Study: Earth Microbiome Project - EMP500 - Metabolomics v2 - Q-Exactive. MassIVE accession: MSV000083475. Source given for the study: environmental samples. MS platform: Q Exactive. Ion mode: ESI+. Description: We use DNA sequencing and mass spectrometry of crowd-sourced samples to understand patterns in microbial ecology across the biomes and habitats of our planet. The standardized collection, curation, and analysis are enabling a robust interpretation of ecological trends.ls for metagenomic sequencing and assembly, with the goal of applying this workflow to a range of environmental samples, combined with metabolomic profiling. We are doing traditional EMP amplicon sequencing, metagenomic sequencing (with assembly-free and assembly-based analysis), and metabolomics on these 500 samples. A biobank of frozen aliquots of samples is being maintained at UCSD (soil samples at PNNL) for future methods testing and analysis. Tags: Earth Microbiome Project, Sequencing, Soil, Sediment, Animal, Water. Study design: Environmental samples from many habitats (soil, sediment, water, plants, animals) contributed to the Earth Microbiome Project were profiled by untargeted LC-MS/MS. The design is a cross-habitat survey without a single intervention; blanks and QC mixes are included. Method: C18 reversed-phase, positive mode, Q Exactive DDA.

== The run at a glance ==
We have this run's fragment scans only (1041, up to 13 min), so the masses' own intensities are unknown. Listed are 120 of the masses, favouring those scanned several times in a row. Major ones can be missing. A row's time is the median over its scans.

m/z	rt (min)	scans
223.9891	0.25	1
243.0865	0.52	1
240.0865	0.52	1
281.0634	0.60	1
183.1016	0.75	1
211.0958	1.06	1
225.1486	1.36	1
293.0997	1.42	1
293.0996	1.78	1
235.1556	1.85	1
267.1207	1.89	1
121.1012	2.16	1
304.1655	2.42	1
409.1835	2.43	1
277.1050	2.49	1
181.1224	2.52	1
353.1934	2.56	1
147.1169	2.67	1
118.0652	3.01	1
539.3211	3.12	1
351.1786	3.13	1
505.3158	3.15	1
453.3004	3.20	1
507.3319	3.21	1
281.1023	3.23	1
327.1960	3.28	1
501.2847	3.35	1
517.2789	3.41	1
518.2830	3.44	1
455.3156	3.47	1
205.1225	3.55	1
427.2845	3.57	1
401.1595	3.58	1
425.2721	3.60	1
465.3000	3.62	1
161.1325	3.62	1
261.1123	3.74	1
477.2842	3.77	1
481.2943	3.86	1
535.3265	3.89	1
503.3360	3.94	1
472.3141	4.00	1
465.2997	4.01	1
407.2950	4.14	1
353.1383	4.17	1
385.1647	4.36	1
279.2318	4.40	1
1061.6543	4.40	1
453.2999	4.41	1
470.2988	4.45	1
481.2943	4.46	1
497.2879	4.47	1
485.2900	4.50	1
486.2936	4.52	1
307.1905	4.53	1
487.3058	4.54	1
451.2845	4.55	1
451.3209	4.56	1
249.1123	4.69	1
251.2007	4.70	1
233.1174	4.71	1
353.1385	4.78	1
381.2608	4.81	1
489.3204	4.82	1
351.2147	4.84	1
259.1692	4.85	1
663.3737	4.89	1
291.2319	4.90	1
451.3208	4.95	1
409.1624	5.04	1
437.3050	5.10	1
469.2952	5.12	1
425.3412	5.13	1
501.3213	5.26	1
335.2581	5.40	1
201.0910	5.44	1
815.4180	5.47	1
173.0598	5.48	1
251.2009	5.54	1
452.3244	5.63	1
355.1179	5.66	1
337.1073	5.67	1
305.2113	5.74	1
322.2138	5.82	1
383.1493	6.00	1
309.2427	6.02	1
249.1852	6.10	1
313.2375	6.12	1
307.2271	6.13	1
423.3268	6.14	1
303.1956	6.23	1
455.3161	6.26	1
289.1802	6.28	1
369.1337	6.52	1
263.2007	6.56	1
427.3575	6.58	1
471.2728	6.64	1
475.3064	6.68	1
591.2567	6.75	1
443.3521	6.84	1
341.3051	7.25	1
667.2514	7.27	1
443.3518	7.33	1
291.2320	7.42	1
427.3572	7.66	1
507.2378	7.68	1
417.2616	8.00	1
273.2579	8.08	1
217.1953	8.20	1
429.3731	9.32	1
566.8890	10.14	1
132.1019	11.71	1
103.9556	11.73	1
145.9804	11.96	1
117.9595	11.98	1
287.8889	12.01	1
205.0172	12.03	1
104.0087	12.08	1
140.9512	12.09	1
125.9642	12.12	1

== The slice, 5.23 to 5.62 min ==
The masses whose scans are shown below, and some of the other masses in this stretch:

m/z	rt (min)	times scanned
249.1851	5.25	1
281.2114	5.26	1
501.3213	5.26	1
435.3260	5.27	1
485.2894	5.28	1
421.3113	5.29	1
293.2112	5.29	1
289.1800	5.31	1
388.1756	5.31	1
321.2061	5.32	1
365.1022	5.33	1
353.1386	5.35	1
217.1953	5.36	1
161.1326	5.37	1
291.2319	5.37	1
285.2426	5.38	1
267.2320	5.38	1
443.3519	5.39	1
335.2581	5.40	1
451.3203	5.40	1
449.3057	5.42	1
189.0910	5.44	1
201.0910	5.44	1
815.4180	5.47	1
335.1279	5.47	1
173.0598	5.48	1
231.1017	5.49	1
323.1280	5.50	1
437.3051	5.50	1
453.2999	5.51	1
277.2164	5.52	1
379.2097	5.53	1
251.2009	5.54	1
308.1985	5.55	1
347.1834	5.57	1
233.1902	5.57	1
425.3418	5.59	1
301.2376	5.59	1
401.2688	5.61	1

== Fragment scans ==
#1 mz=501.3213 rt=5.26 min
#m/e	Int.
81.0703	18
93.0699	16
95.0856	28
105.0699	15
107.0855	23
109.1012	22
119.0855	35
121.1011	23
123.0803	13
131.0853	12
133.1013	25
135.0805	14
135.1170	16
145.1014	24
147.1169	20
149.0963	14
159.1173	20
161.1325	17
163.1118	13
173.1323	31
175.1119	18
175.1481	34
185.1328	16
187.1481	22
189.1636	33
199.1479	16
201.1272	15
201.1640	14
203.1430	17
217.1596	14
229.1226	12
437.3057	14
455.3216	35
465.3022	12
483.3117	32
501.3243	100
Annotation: C30H45O6+; most likely C30H44O6 as [M+H]+. No structure assigned. (p = 0.80).
Fragment ions:
501.3243 = C30H45O6+ precursor
483.3117 = C30H43O5+
437.3057 = C29H41O3+
229.1226 = C15H17O2+
217.1596 = C15H21O+
203.1430 = C14H19O+
201.1640 = C15H21+
201.1272 = C14H17O+
199.1479 = C15H19+
189.1636 = C14H21+
187.1481 = C14H19+
185.1328 = C14H17+
175.1481 = C13H19+
175.1119 = C12H15O+
163.1118 = C11H15O+
149.0963 = C10H13O+
135.0805 = C9H11O+
123.0803 = C8H11O+
119.0855 = C9H11+
109.1012 = C8H13+
107.0855 = C8H11+
105.0699 = C8H9+
95.0856 = C7H11+
93.0699 = C7H9+
81.0703 = C6H9+

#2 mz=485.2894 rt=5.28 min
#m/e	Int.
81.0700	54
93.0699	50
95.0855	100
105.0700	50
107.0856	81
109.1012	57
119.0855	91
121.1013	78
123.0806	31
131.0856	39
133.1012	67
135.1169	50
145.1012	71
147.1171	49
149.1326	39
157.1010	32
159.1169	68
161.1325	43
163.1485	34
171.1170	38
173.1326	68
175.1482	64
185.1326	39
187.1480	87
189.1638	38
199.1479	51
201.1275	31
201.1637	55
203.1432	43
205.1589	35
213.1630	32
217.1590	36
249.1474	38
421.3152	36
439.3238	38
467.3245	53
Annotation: Composition C29H41O6+; not identified further. (p = 0.96).
Fragment ions:
217.1590 = C15H21O+
213.1630 = C16H21+
205.1589 = C14H21O+
203.1432 = C14H19O+
201.1637 = C15H21+
201.1275 = C14H17O+
199.1479 = C15H19+
189.1638 = C14H21+
187.1480 = C14H19+
185.1326 = C14H17+
175.1482 = C13H19+
163.1485 = C12H19+
149.1326 = C11H17+
123.0806 = C8H11O+
119.0855 = C9H11+
109.1012 = C8H13+
107.0856 = C8H11+
105.0700 = C8H9+
95.0855 = C7H11+
93.0699 = C7H9+
81.0700 = C6H9+

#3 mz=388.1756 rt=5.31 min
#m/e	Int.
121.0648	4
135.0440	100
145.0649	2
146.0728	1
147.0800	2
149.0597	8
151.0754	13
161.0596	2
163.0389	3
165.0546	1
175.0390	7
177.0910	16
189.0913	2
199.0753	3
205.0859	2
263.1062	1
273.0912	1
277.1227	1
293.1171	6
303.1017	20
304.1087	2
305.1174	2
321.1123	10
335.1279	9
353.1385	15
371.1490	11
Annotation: Tentatively Kusunokinin, COc1ccc(CC2COC(=O)C2Cc2ccc3c(c2)OCO3)cc1OC (C21H22O6, [M+NH4]+). (p = 0.54). Likely class: Furanoid lignans.
Structure candidates for C21H22O6 [M+NH4]+, most likely first:
Kusunokinin, COc1ccc(CC2COC(=O)C2Cc2ccc3c(c2)OCO3)cc1OC 54%
not listed 46%
Fragment ions:
371.1490 = C21H23O6+
353.1385 = C21H21O5+
335.1279 = C21H19O4+
321.1123 = C20H17O4+
303.1017 = C20H15O3+
293.1171 = C19H17O3+
177.0910 = C11H13O2+
175.0390 = C10H7O3+
151.0754 = C9H11O2+
149.0597 = C9H9O2+
135.0440 = C8H7O2+
121.0648 = C8H9O+

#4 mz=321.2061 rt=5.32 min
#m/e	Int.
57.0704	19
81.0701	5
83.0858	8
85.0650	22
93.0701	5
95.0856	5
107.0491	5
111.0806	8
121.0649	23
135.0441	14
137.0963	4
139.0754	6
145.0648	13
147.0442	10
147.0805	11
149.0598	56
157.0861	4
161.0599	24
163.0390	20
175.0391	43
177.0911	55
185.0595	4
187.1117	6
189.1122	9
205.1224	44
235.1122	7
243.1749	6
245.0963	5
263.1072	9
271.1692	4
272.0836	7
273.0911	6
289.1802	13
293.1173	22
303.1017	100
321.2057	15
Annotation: Best ion formula, uncertain: C19H29O4+. (p = 0.84).
Fragment ions:
321.2057 = C19H29O4+ precursor
289.1802 = C18H25O3+
271.1692 = C18H23O2+
243.1749 = C17H23O+
205.1224 = C13H17O2+
189.1122 = C9H17O4+
187.1117 = C13H15O+
177.0911 = C11H13O2+
175.0391 = C10H7O3+
163.0390 = C9H7O3+
161.0599 = C10H9O2+
149.0598 = C9H9O2+
147.0805 = C10H11O+
147.0442 = C9H7O2+
145.0648 = C10H9O+
139.0754 = C8H11O2+
137.0963 = C9H13O+
135.0441 = C8H7O2+
121.0649 = C8H9O+
111.0806 = C7H11O+
107.0491 = C7H7O+
95.0856 = C7H11+
93.0701 = C7H9+
85.0650 = C5H9O+
83.0858 = C6H11+
81.0701 = C6H9+
57.0704 = C4H9+

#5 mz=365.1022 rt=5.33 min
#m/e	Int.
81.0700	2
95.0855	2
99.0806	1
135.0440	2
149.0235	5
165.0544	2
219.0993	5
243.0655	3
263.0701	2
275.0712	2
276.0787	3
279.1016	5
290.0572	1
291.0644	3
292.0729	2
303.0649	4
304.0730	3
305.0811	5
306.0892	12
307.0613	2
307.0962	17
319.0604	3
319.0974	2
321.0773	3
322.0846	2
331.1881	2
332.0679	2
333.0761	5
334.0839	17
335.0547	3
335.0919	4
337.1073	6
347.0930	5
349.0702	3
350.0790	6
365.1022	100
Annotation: Composition C21H17O6+; not identified further. (p = 0.99).
Fragment ions:
365.1022 = C21H17O6+ precursor
350.0790 = C20H14O6+•
349.0702 = C20H13O6+
337.1073 = C20H17O5+
335.0919 = C20H15O5+
335.0547 = C19H11O6+
334.0839 = C20H14O5+•
333.0761 = C20H13O5+
332.0679 = C20H12O5+•
322.0846 = C19H14O5+•
319.0974 = C20H15O4+
319.0604 = C19H11O5+
307.0962 = C19H15O4+
307.0613 = C18H11O5+
306.0892 = C19H14O4+•
305.0811 = C19H13O4+
304.0730 = C19H12O4+•
303.0649 = C19H11O4+
292.0729 = C18H12O4+•
291.0644 = C18H11O4+
279.1016 = C18H15O3+
276.0787 = C18H12O3+•
275.0712 = C18H11O3+
263.0701 = C17H11O3+
243.0655 = C14H11O4+
165.0544 = C9H9O3+
149.0235 = C8H5O3+
135.0440 = C8H7O2+
81.0700 = C6H9+

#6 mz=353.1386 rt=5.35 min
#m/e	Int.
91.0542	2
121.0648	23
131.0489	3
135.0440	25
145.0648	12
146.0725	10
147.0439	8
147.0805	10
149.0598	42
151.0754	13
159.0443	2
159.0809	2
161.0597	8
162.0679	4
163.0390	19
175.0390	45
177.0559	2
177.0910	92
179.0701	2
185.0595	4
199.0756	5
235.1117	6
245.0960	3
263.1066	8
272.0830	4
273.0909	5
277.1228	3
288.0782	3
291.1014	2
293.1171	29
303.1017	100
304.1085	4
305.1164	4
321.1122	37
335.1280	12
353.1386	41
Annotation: Appears at about the same time as scan 3, and together they fit one molecule, C21H22O6, as [M+NH4]+ there and [M+H-H2O]+ here. So this ion is probably C21H21O5+.
Fragment ions:
353.1386 = C21H21O5+ precursor
335.1280 = C21H19O4+
321.1122 = C20H17O4+
305.1164 = C20H17O3+
303.1017 = C20H15O3+
293.1171 = C19H17O3+
291.1014 = C19H15O3+
277.1228 = C19H17O2+
273.0909 = C19H13O2+
263.1066 = C18H15O2+
245.0960 = C18H13O+
235.1117 = C17H15O+
199.0756 = C13H11O2+
185.0595 = C12H9O2+
179.0701 = C10H11O3+
177.0910 = C11H13O2+
175.0390 = C10H7O3+
163.0390 = C9H7O3+
161.0597 = C10H9O2+
159.0809 = C11H11O+
159.0443 = C10H7O2+
151.0754 = C9H11O2+
149.0598 = C9H9O2+
147.0805 = C10H11O+
147.0439 = C9H7O2+
145.0648 = C10H9O+
135.0440 = C8H7O2+
131.0489 = C9H7O+
121.0648 = C8H9O+

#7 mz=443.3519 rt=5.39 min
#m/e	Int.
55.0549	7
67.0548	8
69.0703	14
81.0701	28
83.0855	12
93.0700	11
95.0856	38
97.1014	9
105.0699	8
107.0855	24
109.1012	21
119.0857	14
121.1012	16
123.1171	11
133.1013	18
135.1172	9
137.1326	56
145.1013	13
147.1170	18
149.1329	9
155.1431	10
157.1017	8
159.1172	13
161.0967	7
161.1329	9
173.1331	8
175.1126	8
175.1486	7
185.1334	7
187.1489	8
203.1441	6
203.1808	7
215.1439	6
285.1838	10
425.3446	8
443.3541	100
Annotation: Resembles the [M+H-H2O]+ spectrum of 24(S)-hydroxycholesterol (CC(C)C(O)CCC(C)C1CCC2C3CC=C4CC(O)CCC4(C)C3CCC12C, m/z 385.3465); the precursor differs by +C2H2O2. (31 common, 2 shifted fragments) That gives C29H47O3+. Treat the relationship as a lead only.
Fragment ions:
443.3541 = C29H47O3+ precursor
187.1489 = C14H19+
175.1486 = C13H19+
149.1329 = C11H17+
137.1326 = C10H17+
123.1171 = C9H15+
119.0857 = C9H11+
109.1012 = C8H13+
107.0855 = C8H11+
105.0699 = C8H9+
97.1014 = C7H13+
95.0856 = C7H11+
93.0700 = C7H9+
83.0855 = C6H11+
81.0701 = C6H9+
69.0703 = C5H9+
67.0548 = C5H7+
55.0549 = C4H7+

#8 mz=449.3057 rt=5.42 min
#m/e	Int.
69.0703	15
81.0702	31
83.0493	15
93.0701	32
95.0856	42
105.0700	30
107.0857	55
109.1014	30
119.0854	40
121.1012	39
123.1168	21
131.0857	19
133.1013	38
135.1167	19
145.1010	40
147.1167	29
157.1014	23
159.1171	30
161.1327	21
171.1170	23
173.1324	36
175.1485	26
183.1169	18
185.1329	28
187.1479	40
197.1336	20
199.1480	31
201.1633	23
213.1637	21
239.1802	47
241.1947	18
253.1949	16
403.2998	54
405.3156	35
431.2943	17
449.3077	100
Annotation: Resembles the [M+H-2H2O]+ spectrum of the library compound (CC(C)=CC1CC(C2CCC3(C)C4=CCC5C(C)(C)C(O)CCC5(C)C4CC(C=O)=C23)C(O)O1, m/z 433.3101); the precursor differs by +O. 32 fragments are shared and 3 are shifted. Ion formula C30H41O3+. Treat the relationship as a lead only.
Fragment ions:
449.3077 = C30H41O3+ precursor
431.2943 = C30H39O2+
405.3156 = C29H41O+
403.2998 = C29H39O+
239.1802 = C18H23+
201.1633 = C15H21+
197.1336 = C15H17+
187.1479 = C14H19+
185.1329 = C14H17+
183.1169 = C14H15+
123.1168 = C9H15+
119.0854 = C9H11+
109.1014 = C8H13+
107.0857 = C8H11+
105.0700 = C8H9+
95.0856 = C7H11+
93.0701 = C7H9+
83.0493 = C5H7O+
81.0702 = C6H9+
69.0703 = C5H9+

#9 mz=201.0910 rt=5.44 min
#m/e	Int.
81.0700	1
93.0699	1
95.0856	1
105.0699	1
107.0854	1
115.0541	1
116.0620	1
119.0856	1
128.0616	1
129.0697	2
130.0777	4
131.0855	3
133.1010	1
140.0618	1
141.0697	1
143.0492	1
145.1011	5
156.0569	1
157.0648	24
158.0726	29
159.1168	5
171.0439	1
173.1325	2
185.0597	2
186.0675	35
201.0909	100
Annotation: Composition C13H13O2+; not identified further. (p = 1.00).
Fragment ions:
201.0909 = C13H13O2+ precursor
186.0675 = C12H10O2+•
185.0597 = C12H9O2+
158.0726 = C11H10O+•
157.0648 = C11H9O+
130.0777 = C10H10+•
129.0697 = C10H9+

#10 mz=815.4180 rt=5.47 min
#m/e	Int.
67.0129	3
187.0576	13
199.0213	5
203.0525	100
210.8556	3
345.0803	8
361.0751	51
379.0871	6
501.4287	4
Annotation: C42H64NaO14+; most likely C42H64O14 as [M+Na]+. No structure assigned. (p = 0.85).
Fragment ions:
501.4287 = C31H58NaO3+
379.0871 = C14H19O12+
361.0751 = C12H18NaO11+
345.0803 = C12H18NaO10+
203.0525 = C6H12NaO6+
199.0213 = C6H8NaO6+
187.0576 = C6H12NaO5+

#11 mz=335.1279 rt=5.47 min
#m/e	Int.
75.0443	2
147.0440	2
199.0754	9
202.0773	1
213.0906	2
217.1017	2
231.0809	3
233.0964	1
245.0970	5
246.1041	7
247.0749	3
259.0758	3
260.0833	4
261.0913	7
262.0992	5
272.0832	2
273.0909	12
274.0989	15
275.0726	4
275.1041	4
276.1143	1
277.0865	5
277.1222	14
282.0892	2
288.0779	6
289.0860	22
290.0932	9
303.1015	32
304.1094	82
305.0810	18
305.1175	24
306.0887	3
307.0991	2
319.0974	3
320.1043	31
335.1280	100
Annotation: Composition C21H19O4+; not identified further. (p = 1.00).
Fragment ions:
335.1280 = C21H19O4+ precursor
320.1043 = C20H16O4+•
305.1175 = C20H17O3+
305.0810 = C19H13O4+
304.1094 = C20H16O3+•
303.1015 = C20H15O3+
290.0932 = C19H14O3+•
289.0860 = C19H13O3+
277.1222 = C19H17O2+
277.0865 = C18H13O3+
274.0989 = C19H14O2+•
273.0909 = C19H13O2+
261.0913 = C18H13O2+
259.0758 = C18H11O2+
247.0749 = C17H11O2+
245.0970 = C18H13O+
199.0754 = C13H11O2+

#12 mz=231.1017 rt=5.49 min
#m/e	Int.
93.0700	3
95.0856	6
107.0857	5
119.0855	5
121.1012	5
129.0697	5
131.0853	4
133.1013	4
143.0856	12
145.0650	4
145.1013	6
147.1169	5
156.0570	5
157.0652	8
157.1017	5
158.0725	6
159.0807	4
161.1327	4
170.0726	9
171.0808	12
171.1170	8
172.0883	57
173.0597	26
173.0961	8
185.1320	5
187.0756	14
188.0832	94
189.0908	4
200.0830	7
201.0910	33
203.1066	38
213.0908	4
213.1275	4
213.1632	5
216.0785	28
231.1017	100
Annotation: C14H15O3+; most likely C14H14O3 as [M+H]+. No structure assigned. (p = 0.95).
Fragment ions:
231.1017 = C14H15O3+ precursor
216.0785 = C13H12O3+•
213.0908 = C14H13O2+
203.1066 = C13H15O2+
201.0910 = C13H13O2+
189.0908 = C12H13O2+
188.0832 = C12H12O2+•
187.0756 = C12H11O2+
173.0961 = C12H13O+
173.0597 = C11H9O2+
172.0883 = C12H12O+•
171.0808 = C12H11O+
159.0807 = C11H11O+
157.0652 = C11H9O+
145.0650 = C10H9O+
143.0856 = C11H11+
129.0697 = C10H9+
119.0855 = C9H11+
107.0857 = C8H11+
95.0856 = C7H11+

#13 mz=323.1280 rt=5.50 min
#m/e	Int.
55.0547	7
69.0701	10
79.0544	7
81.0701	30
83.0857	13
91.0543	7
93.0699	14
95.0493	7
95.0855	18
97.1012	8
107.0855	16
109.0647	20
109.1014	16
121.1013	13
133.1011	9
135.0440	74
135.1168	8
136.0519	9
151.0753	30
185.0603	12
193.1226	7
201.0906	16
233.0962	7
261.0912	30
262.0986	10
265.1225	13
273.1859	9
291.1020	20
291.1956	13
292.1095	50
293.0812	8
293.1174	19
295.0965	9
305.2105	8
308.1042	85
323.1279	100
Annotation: Composition C20H19O4+; not identified further. (p = 0.98).
Fragment ions:
323.1279 = C20H19O4+ precursor
308.1042 = C19H16O4+•
295.0965 = C18H15O4+
293.1174 = C19H17O3+
293.0812 = C18H13O4+
292.1095 = C19H16O3+•
291.1020 = C19H15O3+
265.1225 = C18H17O2+
262.0986 = C18H14O2+•
261.0912 = C18H13O2+
233.0962 = C17H13O+
201.0906 = C13H13O2+
185.0603 = C12H9O2+
151.0753 = C9H11O2+
136.0519 = C8H8O2+•
135.0440 = C8H7O2+
109.1014 = C8H13+
109.0647 = C7H9O+
107.0855 = C8H11+
95.0855 = C7H11+
95.0493 = C6H7O+
93.0699 = C7H9+
91.0543 = C7H7+
83.0857 = C6H11+
81.0701 = C6H9+
79.0544 = C6H7+
69.0701 = C5H9+
55.0547 = C4H7+

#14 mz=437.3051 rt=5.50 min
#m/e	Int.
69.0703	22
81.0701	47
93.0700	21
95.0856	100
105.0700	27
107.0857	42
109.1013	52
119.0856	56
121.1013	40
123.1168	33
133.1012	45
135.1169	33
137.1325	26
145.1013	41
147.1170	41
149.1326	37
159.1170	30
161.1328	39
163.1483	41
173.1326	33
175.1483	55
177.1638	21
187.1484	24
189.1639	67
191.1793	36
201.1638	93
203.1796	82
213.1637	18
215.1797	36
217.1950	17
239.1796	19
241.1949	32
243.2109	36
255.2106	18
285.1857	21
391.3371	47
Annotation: Composition C29H41O3+; not identified further. A better scan would help confirm this. (p = 0.98).
Fragment ions:
285.1857 = C19H25O2+
255.2106 = C19H27+
243.2109 = C18H27+
241.1949 = C18H25+
239.1796 = C18H23+
217.1950 = C16H25+
215.1797 = C16H23+
213.1637 = C16H21+
203.1796 = C15H23+
201.1638 = C15H21+
191.1793 = C14H23+
189.1639 = C14H21+
187.1484 = C14H19+
177.1638 = C13H21+
175.1483 = C13H19+
163.1483 = C12H19+
149.1326 = C11H17+
137.1325 = C10H17+
123.1168 = C9H15+
119.0856 = C9H11+
109.1013 = C8H13+
107.0857 = C8H11+
105.0700 = C8H9+
95.0856 = C7H11+
93.0700 = C7H9+
81.0701 = C6H9+
69.0703 = C5H9+

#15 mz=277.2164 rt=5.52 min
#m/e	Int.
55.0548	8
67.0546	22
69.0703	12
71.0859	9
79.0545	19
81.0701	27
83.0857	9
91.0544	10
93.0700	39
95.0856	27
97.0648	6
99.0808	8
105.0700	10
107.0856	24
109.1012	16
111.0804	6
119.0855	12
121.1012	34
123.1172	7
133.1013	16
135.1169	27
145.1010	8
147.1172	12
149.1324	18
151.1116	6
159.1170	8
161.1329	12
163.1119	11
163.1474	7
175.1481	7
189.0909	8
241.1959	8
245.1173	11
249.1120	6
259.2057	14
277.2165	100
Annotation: Composition C18H29O2+; not identified further. (p = 1.00).
Fragment ions:
277.2165 = C18H29O2+ precursor
259.2057 = C18H27O+
241.1959 = C18H25+
175.1481 = C13H19+
163.1474 = C12H19+
163.1119 = C11H15O+
151.1116 = C10H15O+
149.1324 = C11H17+
123.1172 = C9H15+
119.0855 = C9H11+
111.0804 = C7H11O+
109.1012 = C8H13+
107.0856 = C8H11+
105.0700 = C8H9+
99.0808 = C6H11O+
97.0648 = C6H9O+
95.0856 = C7H11+
93.0700 = C7H9+
91.0544 = C7H7+
83.0857 = C6H11+
81.0701 = C6H9+
79.0545 = C6H7+
71.0859 = C5H11+
69.0703 = C5H9+
67.0546 = C5H7+
55.0548 = C4H7+

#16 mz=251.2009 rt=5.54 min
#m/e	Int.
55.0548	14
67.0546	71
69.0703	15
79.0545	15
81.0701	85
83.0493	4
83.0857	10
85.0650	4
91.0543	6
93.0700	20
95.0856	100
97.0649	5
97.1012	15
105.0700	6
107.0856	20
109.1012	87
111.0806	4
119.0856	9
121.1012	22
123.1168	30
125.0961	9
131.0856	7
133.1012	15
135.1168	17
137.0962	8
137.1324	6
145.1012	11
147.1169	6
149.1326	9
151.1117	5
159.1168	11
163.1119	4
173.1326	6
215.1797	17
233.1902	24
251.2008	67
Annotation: Composition C16H27O2+; not identified further. (p = 1.00). Likely class: Fatty Acyls.
Fragment ions:
251.2008 = C16H27O2+ precursor
233.1902 = C16H25O+
215.1797 = C16H23+
151.1117 = C10H15O+
149.1326 = C11H17+
137.1324 = C10H17+
137.0962 = C9H13O+
125.0961 = C8H13O+
123.1168 = C9H15+
119.0856 = C9H11+
109.1012 = C8H13+
107.0856 = C8H11+
105.0700 = C8H9+
97.1012 = C7H13+
97.0649 = C6H9O+
95.0856 = C7H11+
93.0700 = C7H9+
91.0543 = C7H7+
83.0857 = C6H11+
81.0701 = C6H9+
79.0545 = C6H7+
69.0703 = C5H9+
67.0546 = C5H7+
55.0548 = C4H7+

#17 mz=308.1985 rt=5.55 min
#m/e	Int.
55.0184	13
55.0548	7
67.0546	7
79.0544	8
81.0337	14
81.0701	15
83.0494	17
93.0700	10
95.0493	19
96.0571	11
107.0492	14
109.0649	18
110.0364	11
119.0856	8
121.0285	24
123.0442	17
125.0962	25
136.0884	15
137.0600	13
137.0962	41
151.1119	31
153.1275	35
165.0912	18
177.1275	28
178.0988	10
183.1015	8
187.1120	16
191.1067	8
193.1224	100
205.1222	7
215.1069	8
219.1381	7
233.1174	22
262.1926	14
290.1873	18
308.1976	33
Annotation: Mass differences fit H2O to 290.1873, CH2O2 to 262.1926. Small ions: 165.0912 C10H13O2+, 153.1275 C10H17O+, 151.1119 C10H15O+, 137.0962 C9H13O+, 137.0600 C8H9O2+, 125.0962 C8H13O+, 123.0442 C7H7O2+, 119.0856 C9H11+, 109.0649 C7H9O+, 107.0492 C7H7O+, 95.0493 C6H7O+, 93.0700 C7H9+, 83.0494 C5H7O+, 81.0701 C6H9+, 81.0337 C5H5O+, 79.0544 C6H7+, 67.0546 C5H7+, 55.0548 C4H7+, 55.0184 C3H3O+. Tentative formulas, best first: C15H31ClNO3+ 0.16.

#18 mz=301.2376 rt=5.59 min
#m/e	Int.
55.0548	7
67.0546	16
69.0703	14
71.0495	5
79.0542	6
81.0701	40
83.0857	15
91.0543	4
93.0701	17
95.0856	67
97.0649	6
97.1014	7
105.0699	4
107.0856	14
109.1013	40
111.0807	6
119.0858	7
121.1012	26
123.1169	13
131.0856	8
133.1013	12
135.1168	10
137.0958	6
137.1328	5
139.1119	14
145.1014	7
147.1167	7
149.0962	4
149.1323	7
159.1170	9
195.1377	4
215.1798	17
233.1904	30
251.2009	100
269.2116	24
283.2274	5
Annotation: Level 3: related to the [M+H]+ ion of a known compound, O=C(O)CCCCCCCCCCC(=O)CCCCC(=O)O, with +H2 -O (-13.9793 Da). 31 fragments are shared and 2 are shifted. Ion C17H33O4+, neutral C17H32O4. Reads as a carbonyl reduced to CH2. Treat the relationship as a lead only.
Fragment ions:
283.2274 = C17H31O3+
251.2009 = C16H27O2+
233.1904 = C16H25O+
215.1798 = C16H23+
149.1323 = C11H17+
137.1328 = C10H17+
137.0958 = C9H13O+
123.1169 = C9H15+
119.0858 = C9H11+
111.0807 = C7H11O+
109.1013 = C8H13+
107.0856 = C8H11+
105.0699 = C8H9+
97.1014 = C7H13+
97.0649 = C6H9O+
95.0856 = C7H11+
93.0701 = C7H9+
91.0543 = C7H7+
83.0857 = C6H11+
81.0701 = C6H9+
79.0542 = C6H7+
69.0703 = C5H9+
67.0546 = C5H7+
55.0548 = C4H7+

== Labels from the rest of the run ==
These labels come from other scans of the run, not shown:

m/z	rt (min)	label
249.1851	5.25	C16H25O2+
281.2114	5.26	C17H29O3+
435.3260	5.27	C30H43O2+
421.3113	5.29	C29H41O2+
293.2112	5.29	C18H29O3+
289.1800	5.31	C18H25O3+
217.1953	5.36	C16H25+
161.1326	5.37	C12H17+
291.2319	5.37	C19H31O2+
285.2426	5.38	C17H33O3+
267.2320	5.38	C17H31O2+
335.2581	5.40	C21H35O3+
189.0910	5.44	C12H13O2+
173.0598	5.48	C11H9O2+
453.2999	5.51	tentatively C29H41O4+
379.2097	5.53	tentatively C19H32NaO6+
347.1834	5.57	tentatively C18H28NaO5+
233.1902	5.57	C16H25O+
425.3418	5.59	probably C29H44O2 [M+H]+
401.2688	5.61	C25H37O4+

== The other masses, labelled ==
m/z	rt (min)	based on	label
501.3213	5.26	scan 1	probably C30H44O6 [M+H]+
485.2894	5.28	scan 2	C29H41O6+
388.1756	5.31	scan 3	tentatively Kusunokinin, C21H22O6 [M+NH4]+
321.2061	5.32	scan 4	tentatively C19H29O4+
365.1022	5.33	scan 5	C21H17O6+
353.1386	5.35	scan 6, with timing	probably [M+H-H2O]+ of the molecule that gives 388.1756 (tentatively Kusunokinin)
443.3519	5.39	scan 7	C29H47O3+
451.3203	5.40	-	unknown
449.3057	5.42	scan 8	C30H41O3+
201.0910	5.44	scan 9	C13H13O2+
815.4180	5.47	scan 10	probably C42H64O14 [M+Na]+
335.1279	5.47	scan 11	C21H19O4+
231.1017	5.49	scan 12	probably C14H14O3 [M+H]+
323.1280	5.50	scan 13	C20H19O4+
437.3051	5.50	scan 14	probably C29H41O3+
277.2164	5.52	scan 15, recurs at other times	C18H29O2+ (perhaps background, or a peak's tail)
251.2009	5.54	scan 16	C16H27O2+
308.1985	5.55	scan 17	unknown
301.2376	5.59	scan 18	probably C17H32O4 [M+H]+

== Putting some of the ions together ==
- At 5.31 min, 2 masses probably come from one molecule, tentatively Kusunokinin (C21H22O6): 388.1756 [M+NH4]+ and 353.1386 [M+H-H2O]+.